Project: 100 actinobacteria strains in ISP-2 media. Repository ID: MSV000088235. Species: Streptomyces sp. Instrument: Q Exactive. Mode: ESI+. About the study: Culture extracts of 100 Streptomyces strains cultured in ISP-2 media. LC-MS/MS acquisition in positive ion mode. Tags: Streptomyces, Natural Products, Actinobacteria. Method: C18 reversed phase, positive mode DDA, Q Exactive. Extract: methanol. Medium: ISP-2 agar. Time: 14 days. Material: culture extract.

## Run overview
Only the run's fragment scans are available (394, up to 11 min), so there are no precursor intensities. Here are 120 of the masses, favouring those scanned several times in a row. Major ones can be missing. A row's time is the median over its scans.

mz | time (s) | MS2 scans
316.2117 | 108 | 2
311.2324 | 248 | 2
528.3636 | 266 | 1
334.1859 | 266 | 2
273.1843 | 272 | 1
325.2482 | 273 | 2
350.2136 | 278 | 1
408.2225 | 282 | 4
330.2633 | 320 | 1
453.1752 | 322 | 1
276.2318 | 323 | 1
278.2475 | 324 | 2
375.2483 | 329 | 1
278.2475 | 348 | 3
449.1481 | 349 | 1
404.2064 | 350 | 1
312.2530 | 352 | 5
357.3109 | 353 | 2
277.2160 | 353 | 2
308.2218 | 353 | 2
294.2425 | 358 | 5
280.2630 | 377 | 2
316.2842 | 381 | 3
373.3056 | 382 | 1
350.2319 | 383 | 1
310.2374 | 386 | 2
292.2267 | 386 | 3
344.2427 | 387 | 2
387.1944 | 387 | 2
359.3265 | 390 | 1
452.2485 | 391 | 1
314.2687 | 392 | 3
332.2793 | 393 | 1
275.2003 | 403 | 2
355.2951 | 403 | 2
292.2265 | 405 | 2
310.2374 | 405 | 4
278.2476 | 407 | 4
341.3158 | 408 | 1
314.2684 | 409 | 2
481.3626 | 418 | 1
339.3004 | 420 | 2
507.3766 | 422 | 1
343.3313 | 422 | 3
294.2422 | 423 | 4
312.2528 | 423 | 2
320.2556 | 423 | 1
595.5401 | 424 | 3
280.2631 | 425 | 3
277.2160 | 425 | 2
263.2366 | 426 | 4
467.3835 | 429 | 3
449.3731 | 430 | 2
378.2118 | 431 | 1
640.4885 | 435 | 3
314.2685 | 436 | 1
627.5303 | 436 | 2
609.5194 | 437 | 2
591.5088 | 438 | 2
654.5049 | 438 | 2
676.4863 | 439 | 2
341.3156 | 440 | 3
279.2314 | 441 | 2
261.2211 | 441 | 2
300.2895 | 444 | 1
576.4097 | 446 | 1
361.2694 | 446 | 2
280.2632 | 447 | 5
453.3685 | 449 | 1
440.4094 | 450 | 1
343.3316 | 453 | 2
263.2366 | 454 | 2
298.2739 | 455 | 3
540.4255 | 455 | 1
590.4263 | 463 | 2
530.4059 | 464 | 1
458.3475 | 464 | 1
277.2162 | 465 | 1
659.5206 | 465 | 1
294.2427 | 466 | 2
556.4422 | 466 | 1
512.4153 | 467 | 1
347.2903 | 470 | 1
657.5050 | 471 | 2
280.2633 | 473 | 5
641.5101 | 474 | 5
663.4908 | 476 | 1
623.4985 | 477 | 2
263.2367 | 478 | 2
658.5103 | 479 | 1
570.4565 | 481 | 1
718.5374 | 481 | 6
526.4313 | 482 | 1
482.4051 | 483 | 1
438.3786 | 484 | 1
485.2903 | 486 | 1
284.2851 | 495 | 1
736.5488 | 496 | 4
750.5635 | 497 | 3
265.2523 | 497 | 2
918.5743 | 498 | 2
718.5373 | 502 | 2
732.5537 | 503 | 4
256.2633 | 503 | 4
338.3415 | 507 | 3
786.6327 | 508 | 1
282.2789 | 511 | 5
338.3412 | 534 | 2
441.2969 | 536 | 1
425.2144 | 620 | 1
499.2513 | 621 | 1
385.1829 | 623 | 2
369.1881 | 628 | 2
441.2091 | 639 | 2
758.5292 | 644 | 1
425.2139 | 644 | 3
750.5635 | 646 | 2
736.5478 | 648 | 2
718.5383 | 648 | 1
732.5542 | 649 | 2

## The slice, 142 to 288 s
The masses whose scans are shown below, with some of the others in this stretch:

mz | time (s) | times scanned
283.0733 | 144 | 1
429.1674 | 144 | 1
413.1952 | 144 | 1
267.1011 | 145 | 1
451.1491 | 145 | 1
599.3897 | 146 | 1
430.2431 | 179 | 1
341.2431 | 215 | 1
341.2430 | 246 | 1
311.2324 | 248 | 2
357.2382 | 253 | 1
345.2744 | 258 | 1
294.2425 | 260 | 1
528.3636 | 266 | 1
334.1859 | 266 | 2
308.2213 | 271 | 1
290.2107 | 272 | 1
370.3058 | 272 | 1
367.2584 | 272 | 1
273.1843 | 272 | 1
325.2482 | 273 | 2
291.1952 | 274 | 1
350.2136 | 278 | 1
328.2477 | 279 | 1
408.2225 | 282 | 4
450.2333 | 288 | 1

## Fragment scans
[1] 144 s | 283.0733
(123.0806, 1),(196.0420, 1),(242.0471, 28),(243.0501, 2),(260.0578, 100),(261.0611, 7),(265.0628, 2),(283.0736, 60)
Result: Probably not a sample metabolite as such: iron adduct ion, FeC11H19N2O3+. Estimated probability 0.51.

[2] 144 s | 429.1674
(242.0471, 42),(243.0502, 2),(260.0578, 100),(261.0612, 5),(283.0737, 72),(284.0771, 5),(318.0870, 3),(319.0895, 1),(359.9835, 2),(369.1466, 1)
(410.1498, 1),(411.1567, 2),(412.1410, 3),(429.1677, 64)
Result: No annotation.

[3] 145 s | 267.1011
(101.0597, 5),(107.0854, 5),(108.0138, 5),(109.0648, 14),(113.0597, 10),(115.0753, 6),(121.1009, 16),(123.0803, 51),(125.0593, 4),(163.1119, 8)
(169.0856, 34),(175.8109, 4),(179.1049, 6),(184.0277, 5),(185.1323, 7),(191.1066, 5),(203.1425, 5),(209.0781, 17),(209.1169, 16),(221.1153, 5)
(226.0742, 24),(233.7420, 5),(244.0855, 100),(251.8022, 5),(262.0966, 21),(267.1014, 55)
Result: Ion formula probably C17H15O3+. Possibly formed in the source.

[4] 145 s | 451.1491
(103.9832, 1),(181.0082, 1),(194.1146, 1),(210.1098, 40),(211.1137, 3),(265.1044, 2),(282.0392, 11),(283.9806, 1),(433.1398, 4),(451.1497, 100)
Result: Precursor loses H2O to 433.1398. Formula candidates: C16H27N4O9S+ 0.22.

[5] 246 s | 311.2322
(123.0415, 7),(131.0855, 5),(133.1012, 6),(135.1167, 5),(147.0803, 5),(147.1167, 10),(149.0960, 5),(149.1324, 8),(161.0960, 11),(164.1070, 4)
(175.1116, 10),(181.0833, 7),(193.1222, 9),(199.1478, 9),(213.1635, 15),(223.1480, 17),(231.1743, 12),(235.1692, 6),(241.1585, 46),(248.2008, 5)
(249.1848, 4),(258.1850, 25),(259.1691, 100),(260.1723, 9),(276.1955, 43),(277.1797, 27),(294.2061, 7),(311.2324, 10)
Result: Precursor loses H2O + NH3 to 276.1955. Low-mass fragments fit 149.1324 C11H17+, 147.1167 C11H15+. Formula candidates: C17H31N2O3+ 0.22.

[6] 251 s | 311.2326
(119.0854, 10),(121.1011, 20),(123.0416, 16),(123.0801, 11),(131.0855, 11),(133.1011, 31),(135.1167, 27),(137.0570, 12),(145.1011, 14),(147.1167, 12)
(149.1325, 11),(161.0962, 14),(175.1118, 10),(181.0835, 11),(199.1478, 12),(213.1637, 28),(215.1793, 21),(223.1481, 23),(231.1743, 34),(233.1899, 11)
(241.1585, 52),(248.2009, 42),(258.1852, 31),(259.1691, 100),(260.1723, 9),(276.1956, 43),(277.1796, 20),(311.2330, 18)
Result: Precursor loses H2O + NH3 to 276.1956. Low-mass fragments fit 149.1325 C11H17+, 147.1167 C11H15+, 145.1011 C11H13+, 131.0855 C10H11+, 119.0854 C9H11+. Formula candidates: C17H31N2O3+ 0.10.

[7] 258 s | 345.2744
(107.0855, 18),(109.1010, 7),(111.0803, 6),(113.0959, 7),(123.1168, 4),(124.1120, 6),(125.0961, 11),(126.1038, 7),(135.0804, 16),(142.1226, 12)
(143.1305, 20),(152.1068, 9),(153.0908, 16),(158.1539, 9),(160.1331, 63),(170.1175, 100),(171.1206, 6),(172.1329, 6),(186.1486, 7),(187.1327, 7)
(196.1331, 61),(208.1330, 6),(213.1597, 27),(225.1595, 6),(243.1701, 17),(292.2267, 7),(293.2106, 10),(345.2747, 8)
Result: Ion formula probably C18H37N2O4+. Estimated probability 0.69.
Peaks:
- 345.2747 C18H37N2O4+ (precursor)
- 292.2267 C18H30NO2+ loss of 2 H2O + NH3
- 243.1701 C12H23N2O3+ loss of C6H14O
- 213.1597 C11H21N2O2+ loss of C7H16O2
- 187.1327 C10H19O3+ loss of C8H18N2O
- 186.1486 C10H20NO2+ loss of C8H17NO2
- 172.1329 C9H18NO2+ loss of C9H19NO2
- 170.1175 C9H16NO2+ loss of C9H21NO2
- 160.1331 C8H18NO2+ loss of C10H19NO2
- 158.1539 C9H20NO+ loss of C9H17NO3
- 153.0908 C9H13O2+
- 152.1068 C9H14NO+
- 142.1226 C8H16NO+
- 135.0804 C9H11O+
- 125.0961 C8H13O+
- 124.1120 C8H14N+
- 113.0959 C7H13O+
- 111.0803 C7H11O+
- 109.1010 C8H13+
- 107.0855 C8H11+

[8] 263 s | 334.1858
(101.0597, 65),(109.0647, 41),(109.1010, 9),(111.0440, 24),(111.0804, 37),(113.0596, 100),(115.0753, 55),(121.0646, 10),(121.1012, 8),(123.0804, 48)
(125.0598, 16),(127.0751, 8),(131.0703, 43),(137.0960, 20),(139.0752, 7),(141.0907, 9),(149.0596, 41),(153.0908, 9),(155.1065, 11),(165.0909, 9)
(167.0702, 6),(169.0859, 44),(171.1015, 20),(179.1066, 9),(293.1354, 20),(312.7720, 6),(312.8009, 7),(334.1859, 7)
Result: Ion C15H28NO7+, likely [M+NH4]+ of C15H24O7; structure open. Estimated probability 0.87.
Peaks:
- 334.1859 C15H28NO7+ (precursor)
- 179.1066 C11H15O2+
- 171.1015 C9H15O3+ loss of C6H13NO4
- 169.0859 C9H13O3+ loss of C6H15NO4
- 167.0702 C9H11O3+
- 165.0909 C10H13O2+
- 155.1065 C9H15O2+ loss of C6H13NO5
- 153.0908 C9H13O2+ loss of C6H15NO5
- 149.0596 C9H9O2+
- 141.0907 C8H13O2+ loss of C7H15NO5
- 139.0752 C8H11O2+ loss of C7H17NO5
- 131.0703 C6H11O3+
- 127.0751 C7H11O2+
- 125.0598 C7H9O2+
- 121.0646 C8H9O+
- 115.0753 C6H11O2+
- 113.0596 C6H9O2+
- 111.0804 C7H11O+
- 111.0440 C6H7O2+
- 109.1010 C8H13+
- 109.0647 C7H9O+
- 101.0597 C5H9O2+

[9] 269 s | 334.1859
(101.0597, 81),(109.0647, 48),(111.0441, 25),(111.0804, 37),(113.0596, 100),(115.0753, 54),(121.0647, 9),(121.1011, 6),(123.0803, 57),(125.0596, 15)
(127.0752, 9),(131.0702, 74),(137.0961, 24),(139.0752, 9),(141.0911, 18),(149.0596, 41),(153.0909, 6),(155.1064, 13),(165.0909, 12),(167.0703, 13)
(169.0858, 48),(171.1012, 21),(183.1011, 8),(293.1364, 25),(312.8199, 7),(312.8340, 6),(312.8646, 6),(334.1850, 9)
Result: Ion C15H28NO7+, likely [M+NH4]+ of C15H24O7; structure open. Estimated probability 0.87.
Peaks:
- 334.1850 C15H28NO7+ (precursor)
- 183.1011 C10H15O3+ loss of C5H13NO4
- 171.1012 C9H15O3+ loss of C6H13NO4
- 169.0858 C9H13O3+ loss of C6H15NO4
- 167.0703 C9H11O3+
- 165.0909 C10H13O2+
- 155.1064 C9H15O2+ loss of C6H13NO5
- 153.0909 C9H13O2+ loss of C6H15NO5
- 149.0596 C9H9O2+
- 141.0911 C8H13O2+ loss of C7H15NO5
- 139.0752 C8H11O2+ loss of C7H17NO5
- 131.0702 C6H11O3+
- 127.0752 C7H11O2+
- 125.0596 C7H9O2+
- 121.0647 C8H9O+
- 115.0753 C6H11O2+
- 113.0596 C6H9O2+
- 111.0804 C7H11O+
- 111.0441 C6H7O2+
- 109.0647 C7H9O+
- 101.0597 C5H9O2+

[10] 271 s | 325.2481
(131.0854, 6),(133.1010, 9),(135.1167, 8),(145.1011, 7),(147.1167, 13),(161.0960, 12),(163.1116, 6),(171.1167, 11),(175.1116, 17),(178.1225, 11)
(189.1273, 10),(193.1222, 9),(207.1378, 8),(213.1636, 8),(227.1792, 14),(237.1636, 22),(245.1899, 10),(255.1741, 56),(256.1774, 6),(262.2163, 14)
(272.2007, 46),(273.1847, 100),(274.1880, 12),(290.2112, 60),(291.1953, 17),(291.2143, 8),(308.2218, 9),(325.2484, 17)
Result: Ion formula probably C18H33N2O3+. This ion alone may not settle the call.

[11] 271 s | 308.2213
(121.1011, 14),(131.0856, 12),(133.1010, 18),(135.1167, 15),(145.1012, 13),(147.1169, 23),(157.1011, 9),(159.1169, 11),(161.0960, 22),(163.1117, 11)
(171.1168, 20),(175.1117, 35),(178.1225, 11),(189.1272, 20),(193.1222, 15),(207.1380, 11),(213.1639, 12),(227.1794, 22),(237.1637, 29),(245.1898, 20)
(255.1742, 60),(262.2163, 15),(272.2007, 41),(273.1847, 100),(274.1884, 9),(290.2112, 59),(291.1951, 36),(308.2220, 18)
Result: The ion is C18H30NO3+. Estimated probability 1.00.
Peaks:
- 308.2220 C18H30NO3+ (precursor)
- 291.1951 C18H27O3+ loss of NH3
- 290.2112 C18H28NO2+ loss of H2O
- 273.1847 C18H25O2+ loss of H2O + NH3
- 272.2007 C18H26NO+ loss of 2 H2O
- 262.2163 C17H28NO+ loss of CH2O2
- 255.1742 C18H23O+ loss of 2 H2O + NH3
- 245.1898 C17H25O+ loss of CH5NO2
- 237.1637 C18H21+
- 227.1794 C17H23+
- 213.1639 C16H21+
- 207.1380 C13H19O2+ loss of C5H11NO
- 193.1222 C12H17O2+ loss of C6H13NO
- 189.1272 C13H17O+ loss of C5H13NO2
- 178.1225 C11H16NO+ loss of C7H14O2
- 175.1117 C12H15O+ loss of C6H15NO2
- 163.1117 C11H15O+ loss of C7H15NO2
- 161.0960 C11H13O+ loss of C7H17NO2
- 159.1169 C12H15+ loss of C6H15NO3
- 157.1011 C12H13+
- 147.1169 C11H15+ loss of C7H15NO3
- 145.1012 C11H13+ loss of C7H17NO3
- 131.0856 C10H11+ loss of C8H19NO3

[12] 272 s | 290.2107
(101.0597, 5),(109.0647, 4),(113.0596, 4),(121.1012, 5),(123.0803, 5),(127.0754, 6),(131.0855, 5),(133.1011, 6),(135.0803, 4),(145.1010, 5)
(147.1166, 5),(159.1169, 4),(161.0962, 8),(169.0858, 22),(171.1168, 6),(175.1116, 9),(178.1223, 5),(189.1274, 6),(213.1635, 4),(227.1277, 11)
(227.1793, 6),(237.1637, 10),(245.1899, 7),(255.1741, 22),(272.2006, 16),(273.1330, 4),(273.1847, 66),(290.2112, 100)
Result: The ion is C18H28NO2+. Estimated probability 1.00.
Peaks:
- 290.2112 C18H28NO2+ (precursor)
- 273.1847 C18H25O2+ loss of NH3
- 272.2006 C18H26NO+ loss of H2O
- 255.1741 C18H23O+ loss of H2O + NH3
- 245.1899 C17H25O+ loss of CH3NO
- 237.1637 C18H21+ loss of 2 H2O + NH3
- 227.1793 C17H23+ loss of CH5NO2
- 213.1635 C16H21+ loss of C2H7NO2
- 189.1274 C13H17O+ loss of C5H11NO
- 178.1223 C11H16NO+ loss of C7H12O
- 175.1116 C12H15O+ loss of C6H13NO
- 171.1168 C13H15+ loss of C5H13NO2
- 161.0962 C11H13O+ loss of C7H15NO
- 159.1169 C12H15+ loss of C6H13NO2
- 147.1166 C11H15+ loss of C7H13NO2
- 145.1010 C11H13+ loss of C7H15NO2
- 135.0803 C9H11O+ loss of C9H17NO
- 131.0855 C10H11+ loss of C8H17NO2
- 127.0754 C7H11O2+ loss of C11H17N
- 113.0596 C6H9O2+ loss of C12H19N
- 109.0647 C7H9O+ loss of C11H19NO
- 101.0597 C5H9O2+ loss of C13H19N

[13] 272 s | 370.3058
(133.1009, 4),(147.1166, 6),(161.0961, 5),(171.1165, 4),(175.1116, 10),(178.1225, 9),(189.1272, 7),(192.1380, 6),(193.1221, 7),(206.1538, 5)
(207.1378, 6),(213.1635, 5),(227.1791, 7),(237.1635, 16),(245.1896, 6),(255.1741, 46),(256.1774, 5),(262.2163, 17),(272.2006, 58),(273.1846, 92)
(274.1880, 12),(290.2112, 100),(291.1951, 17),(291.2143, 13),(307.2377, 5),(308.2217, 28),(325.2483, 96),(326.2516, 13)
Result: Precursor loses C2H7N to 325.2483. Low-mass fragments fit 147.1166 C11H15+.

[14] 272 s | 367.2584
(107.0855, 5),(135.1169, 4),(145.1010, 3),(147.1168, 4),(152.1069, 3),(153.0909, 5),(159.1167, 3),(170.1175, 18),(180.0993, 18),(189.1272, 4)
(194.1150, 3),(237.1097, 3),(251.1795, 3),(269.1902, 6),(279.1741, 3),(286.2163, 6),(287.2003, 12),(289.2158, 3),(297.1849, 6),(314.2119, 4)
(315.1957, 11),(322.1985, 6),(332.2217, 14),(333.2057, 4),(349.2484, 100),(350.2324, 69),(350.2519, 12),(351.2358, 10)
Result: The ion is C20H35N2O4+. Estimated probability 1.00.
Peaks:
- 350.2324 C20H32NO4+ loss of NH3
- 349.2484 C20H33N2O3+ loss of H2O
- 332.2217 C20H30NO3+ loss of H2O + NH3
- 314.2119 C20H28NO2+ loss of 2 H2O + NH3
- 287.2003 C19H27O2+
- 286.2163 C19H28NO+
- 269.1902 C19H25O+
- 189.1272 C13H17O+ loss of C7H18N2O3
- 170.1175 C9H16NO2+ loss of C11H19NO2
- 153.0909 C9H13O2+
- 107.0855 C8H11+

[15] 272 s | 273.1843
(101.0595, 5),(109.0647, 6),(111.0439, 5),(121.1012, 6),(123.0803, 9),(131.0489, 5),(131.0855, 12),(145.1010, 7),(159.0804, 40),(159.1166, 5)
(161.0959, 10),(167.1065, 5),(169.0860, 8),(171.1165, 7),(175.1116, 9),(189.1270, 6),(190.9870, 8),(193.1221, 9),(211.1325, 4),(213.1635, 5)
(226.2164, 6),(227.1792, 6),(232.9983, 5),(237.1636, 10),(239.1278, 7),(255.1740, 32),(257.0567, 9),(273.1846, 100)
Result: The ion is C18H25O2+. Estimated probability 1.00.
Peaks:
- 273.1846 C18H25O2+ (precursor)
- 255.1740 C18H23O+ loss of H2O
- 237.1636 C18H21+ loss of 2 H2O
- 227.1792 C17H23+ loss of CH2O2
- 213.1635 C16H21+ loss of C2H4O2
- 193.1221 C12H17O2+ loss of C6H8
- 189.1270 C13H17O+ loss of C5H8O
- 175.1116 C12H15O+ loss of C6H10O
- 171.1165 C13H15+ loss of C5H10O2
- 167.1065 C10H15O2+ loss of C8H10
- 161.0959 C11H13O+ loss of C7H12O
- 159.1166 C12H15+ loss of C6H10O2
- 159.0804 C11H11O+ loss of C7H14O
- 145.1010 C11H13+ loss of C7H12O2
- 131.0855 C10H11+ loss of C8H14O2
- 131.0489 C9H7O+ loss of C9H18O
- 111.0439 C6H7O2+ loss of C12H18
- 109.0647 C7H9O+ loss of C11H16O
- 101.0595 C5H9O2+ loss of C13H16

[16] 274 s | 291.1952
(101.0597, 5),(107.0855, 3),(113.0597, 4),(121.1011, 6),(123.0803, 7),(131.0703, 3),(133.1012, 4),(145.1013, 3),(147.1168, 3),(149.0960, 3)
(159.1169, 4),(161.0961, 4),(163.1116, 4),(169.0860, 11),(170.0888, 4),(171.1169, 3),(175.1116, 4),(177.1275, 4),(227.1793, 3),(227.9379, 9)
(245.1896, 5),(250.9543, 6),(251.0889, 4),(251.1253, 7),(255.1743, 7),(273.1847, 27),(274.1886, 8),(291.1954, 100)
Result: The ion is C18H27O3+. Estimated probability 1.00.
Peaks:
- 291.1954 C18H27O3+ (precursor)
- 273.1847 C18H25O2+ loss of H2O
- 255.1743 C18H23O+ loss of 2 H2O
- 245.1896 C17H25O+ loss of CH2O2
- 227.1793 C17H23+ loss of CH2O2 + H2O
- 177.1275 C12H17O+ loss of C6H10O2
- 175.1116 C12H15O+ loss of C6H12O2
- 171.1169 C13H15+ loss of C5H12O3
- 169.0860 C9H13O3+ loss of C9H14
- 163.1116 C11H15O+ loss of C7H12O2
- 161.0961 C11H13O+ loss of C7H14O2
- 159.1169 C12H15+ loss of C6H12O3
- 149.0960 C10H13O+ loss of C8H14O2
- 147.1168 C11H15+ loss of C7H12O3
- 145.1013 C11H13+ loss of C7H14O3
- 131.0703 C6H11O3+ loss of C12H16
- 113.0597 C6H9O2+ loss of C12H18O
- 107.0855 C8H11+ loss of C10H16O3
- 101.0597 C5H9O2+ loss of C13H18O

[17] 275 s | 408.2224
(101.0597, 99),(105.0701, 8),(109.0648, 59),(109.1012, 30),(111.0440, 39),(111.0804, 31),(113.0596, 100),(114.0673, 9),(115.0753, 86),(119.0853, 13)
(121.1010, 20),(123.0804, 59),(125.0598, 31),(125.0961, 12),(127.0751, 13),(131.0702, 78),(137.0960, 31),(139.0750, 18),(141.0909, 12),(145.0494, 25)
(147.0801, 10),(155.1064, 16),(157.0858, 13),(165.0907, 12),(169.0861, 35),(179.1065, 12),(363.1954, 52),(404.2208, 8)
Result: Ion C18H34NO9+, likely [M+NH4]+ of C18H30O9; structure open. Estimated probability 0.75.
Peaks:
- 179.1065 C11H15O2+
- 169.0861 C9H13O3+
- 165.0907 C10H13O2+
- 157.0858 C8H13O3+
- 155.1064 C9H15O2+
- 147.0801 C10H11O+
- 145.0494 C6H9O4+
- 141.0909 C8H13O2+
- 139.0750 C8H11O2+
- 131.0702 C6H11O3+
- 127.0751 C7H11O2+
- 125.0961 C8H13O+
- 125.0598 C7H9O2+
- 119.0853 C9H11+
- 115.0753 C6H11O2+
- 113.0596 C6H9O2+
- 111.0804 C7H11O+
- 111.0440 C6H7O2+
- 109.1012 C8H13+
- 109.0648 C7H9O+
- 105.0701 C8H9+
- 101.0597 C5H9O2+

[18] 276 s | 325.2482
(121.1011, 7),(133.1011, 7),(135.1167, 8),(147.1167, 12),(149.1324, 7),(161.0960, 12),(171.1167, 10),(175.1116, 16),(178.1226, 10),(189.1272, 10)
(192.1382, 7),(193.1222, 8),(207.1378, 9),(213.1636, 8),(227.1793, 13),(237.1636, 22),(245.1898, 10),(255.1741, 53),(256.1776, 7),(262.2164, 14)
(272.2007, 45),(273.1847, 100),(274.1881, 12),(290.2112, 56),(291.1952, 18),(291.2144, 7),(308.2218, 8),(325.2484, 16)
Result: Ion formula probably C18H33N2O3+. This ion alone may not settle the call. Much of the strong signal is not assigned to this ion.

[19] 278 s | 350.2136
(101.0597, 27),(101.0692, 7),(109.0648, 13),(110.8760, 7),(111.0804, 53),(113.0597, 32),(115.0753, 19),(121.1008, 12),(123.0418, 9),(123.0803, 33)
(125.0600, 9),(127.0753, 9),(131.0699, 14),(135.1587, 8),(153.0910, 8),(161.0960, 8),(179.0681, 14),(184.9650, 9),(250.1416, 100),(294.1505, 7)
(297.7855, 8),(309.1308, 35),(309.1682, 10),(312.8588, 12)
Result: Low-mass fragments fit 125.0600 C7H9O2+, 101.0597 C5H9O2+.

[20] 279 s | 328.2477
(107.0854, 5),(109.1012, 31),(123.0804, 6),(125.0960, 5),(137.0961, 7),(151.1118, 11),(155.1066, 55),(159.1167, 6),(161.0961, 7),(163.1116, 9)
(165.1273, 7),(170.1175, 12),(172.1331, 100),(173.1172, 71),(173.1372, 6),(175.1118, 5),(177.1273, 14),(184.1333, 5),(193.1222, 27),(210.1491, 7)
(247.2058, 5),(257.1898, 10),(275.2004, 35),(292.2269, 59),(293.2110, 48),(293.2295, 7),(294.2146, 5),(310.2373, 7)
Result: The ion is C18H34NO4+. Estimated probability 1.00.
Peaks:
- 310.2373 C18H32NO3+ loss of H2O
- 293.2110 C18H29O3+ loss of H2O + NH3
- 292.2269 C18H30NO2+ loss of 2 H2O
- 275.2004 C18H27O2+ loss of 2 H2O + NH3
- 257.1898 C18H25O+
- 247.2058 C17H27O+
- 210.1491 C12H20NO2+ loss of C6H14O2
- 184.1333 C10H18NO2+ loss of C8H16O2
- 177.1273 C12H17O+
- 175.1118 C12H15O+
- 173.1172 C9H17O3+ loss of C9H17NO
- 172.1331 C9H18NO2+ loss of C9H16O2
- 170.1175 C9H16NO2+ loss of C9H18O2
- 165.1273 C11H17O+ loss of C7H17NO3
- 163.1116 C11H15O+
- 161.0961 C11H13O+
- 159.1167 C12H15+
- 155.1066 C9H15O2+ loss of C9H19NO2
- 151.1118 C10H15O+ loss of C8H19NO3
- 125.0960 C8H13O+
- 109.1012 C8H13+
- 107.0854 C8H11+

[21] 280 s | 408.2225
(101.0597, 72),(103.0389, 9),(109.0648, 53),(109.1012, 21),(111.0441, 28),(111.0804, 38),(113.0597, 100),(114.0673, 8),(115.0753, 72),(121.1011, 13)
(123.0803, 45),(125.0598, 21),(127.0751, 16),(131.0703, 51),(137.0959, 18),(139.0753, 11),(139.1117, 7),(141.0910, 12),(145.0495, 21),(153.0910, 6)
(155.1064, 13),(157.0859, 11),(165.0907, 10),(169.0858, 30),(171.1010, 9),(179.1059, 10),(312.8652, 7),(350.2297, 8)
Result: Ion C18H34NO9+, likely [M+NH4]+ of C18H30O9; structure open. Estimated probability 0.76.
Peaks:
- 179.1059 C11H15O2+
- 171.1010 C9H15O3+
- 169.0858 C9H13O3+
- 165.0907 C10H13O2+
- 157.0859 C8H13O3+
- 155.1064 C9H15O2+
- 153.0910 C9H13O2+
- 145.0495 C6H9O4+
- 141.0910 C8H13O2+
- 139.1117 C9H15O+
- 139.0753 C8H11O2+
- 131.0703 C6H11O3+
- 127.0751 C7H11O2+
- 125.0598 C7H9O2+
- 115.0753 C6H11O2+
- 113.0597 C6H9O2+
- 111.0804 C7H11O+
- 111.0441 C6H7O2+
- 109.1012 C8H13+
- 109.0648 C7H9O+
- 103.0389 C4H7O3+
- 101.0597 C5H9O2+

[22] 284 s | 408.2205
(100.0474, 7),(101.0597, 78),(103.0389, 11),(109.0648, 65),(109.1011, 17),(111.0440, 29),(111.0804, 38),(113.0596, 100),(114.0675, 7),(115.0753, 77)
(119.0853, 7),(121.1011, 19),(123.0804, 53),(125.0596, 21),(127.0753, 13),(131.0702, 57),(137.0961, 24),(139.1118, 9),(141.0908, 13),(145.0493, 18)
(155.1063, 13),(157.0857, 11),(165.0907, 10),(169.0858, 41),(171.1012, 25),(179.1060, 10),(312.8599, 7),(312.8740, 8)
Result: Ion C18H34NO9+, likely [M+NH4]+ of C18H30O9; structure open. Estimated probability 0.76.
Peaks:
- 179.1060 C11H15O2+
- 171.1012 C9H15O3+
- 169.0858 C9H13O3+
- 165.0907 C10H13O2+
- 157.0857 C8H13O3+
- 155.1063 C9H15O2+
- 145.0493 C6H9O4+
- 141.0908 C8H13O2+
- 139.1118 C9H15O+
- 131.0702 C6H11O3+
- 127.0753 C7H11O2+
- 125.0596 C7H9O2+
- 119.0853 C9H11+
- 115.0753 C6H11O2+
- 113.0596 C6H9O2+
- 111.0804 C7H11O+
- 111.0440 C6H7O2+
- 109.1011 C8H13+
- 109.0648 C7H9O+
- 103.0389 C4H7O3+
- 101.0597 C5H9O2+

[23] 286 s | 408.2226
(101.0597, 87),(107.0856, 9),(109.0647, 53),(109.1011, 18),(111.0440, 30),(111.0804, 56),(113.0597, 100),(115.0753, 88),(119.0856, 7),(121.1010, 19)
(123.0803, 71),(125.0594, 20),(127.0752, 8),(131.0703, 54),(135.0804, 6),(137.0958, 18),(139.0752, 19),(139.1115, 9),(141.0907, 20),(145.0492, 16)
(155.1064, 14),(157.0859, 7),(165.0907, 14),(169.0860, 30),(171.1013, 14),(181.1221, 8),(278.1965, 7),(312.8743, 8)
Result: Ion C18H34NO9+, likely [M+NH4]+ of C18H30O9; structure open. Estimated probability 0.76.
Peaks:
- 278.1965 C13H28NO5+ loss of C5H6O4
- 181.1221 C11H17O2+
- 171.1013 C9H15O3+
- 169.0860 C9H13O3+
- 165.0907 C10H13O2+
- 157.0859 C8H13O3+
- 155.1064 C9H15O2+
- 145.0492 C6H9O4+
- 141.0907 C8H13O2+
- 139.1115 C9H15O+
- 139.0752 C8H11O2+
- 135.0804 C9H11O+
- 131.0703 C6H11O3+
- 127.0752 C7H11O2+
- 125.0594 C7H9O2+
- 119.0856 C9H11+
- 115.0753 C6H11O2+
- 113.0597 C6H9O2+
- 111.0804 C7H11O+
- 111.0440 C6H7O2+
- 109.1011 C8H13+
- 109.0647 C7H9O+
- 107.0856 C8H11+
- 101.0597 C5H9O2+

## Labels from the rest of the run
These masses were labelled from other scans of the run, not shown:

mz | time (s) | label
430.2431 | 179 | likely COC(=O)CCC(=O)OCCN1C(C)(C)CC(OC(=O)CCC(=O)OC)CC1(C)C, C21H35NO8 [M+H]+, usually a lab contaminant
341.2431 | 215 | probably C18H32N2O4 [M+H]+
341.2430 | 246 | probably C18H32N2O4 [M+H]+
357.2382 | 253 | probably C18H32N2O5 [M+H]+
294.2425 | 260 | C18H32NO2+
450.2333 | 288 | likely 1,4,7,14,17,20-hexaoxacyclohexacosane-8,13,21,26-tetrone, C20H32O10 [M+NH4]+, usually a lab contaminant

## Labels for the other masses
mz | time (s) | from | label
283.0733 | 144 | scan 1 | probably an iron adduct ion
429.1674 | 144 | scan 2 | not assigned
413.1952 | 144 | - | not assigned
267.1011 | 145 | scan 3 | tentatively C17H15O3+
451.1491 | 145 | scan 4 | not assigned
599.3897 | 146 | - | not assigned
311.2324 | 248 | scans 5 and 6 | not assigned
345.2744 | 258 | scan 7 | tentatively C18H37N2O4+
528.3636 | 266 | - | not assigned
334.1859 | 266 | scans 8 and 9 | probably C15H24O7 [M+NH4]+
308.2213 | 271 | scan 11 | C18H30NO3+
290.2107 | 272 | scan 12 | C18H28NO2+
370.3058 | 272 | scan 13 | not assigned
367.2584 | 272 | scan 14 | C20H35N2O4+
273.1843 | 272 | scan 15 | C18H25O2+
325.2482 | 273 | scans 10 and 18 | tentatively C18H33N2O3+
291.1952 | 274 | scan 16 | C18H27O3+
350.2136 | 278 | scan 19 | not assigned
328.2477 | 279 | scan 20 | C18H34NO4+
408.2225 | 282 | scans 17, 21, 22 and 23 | probably C18H30O9 [M+NH4]+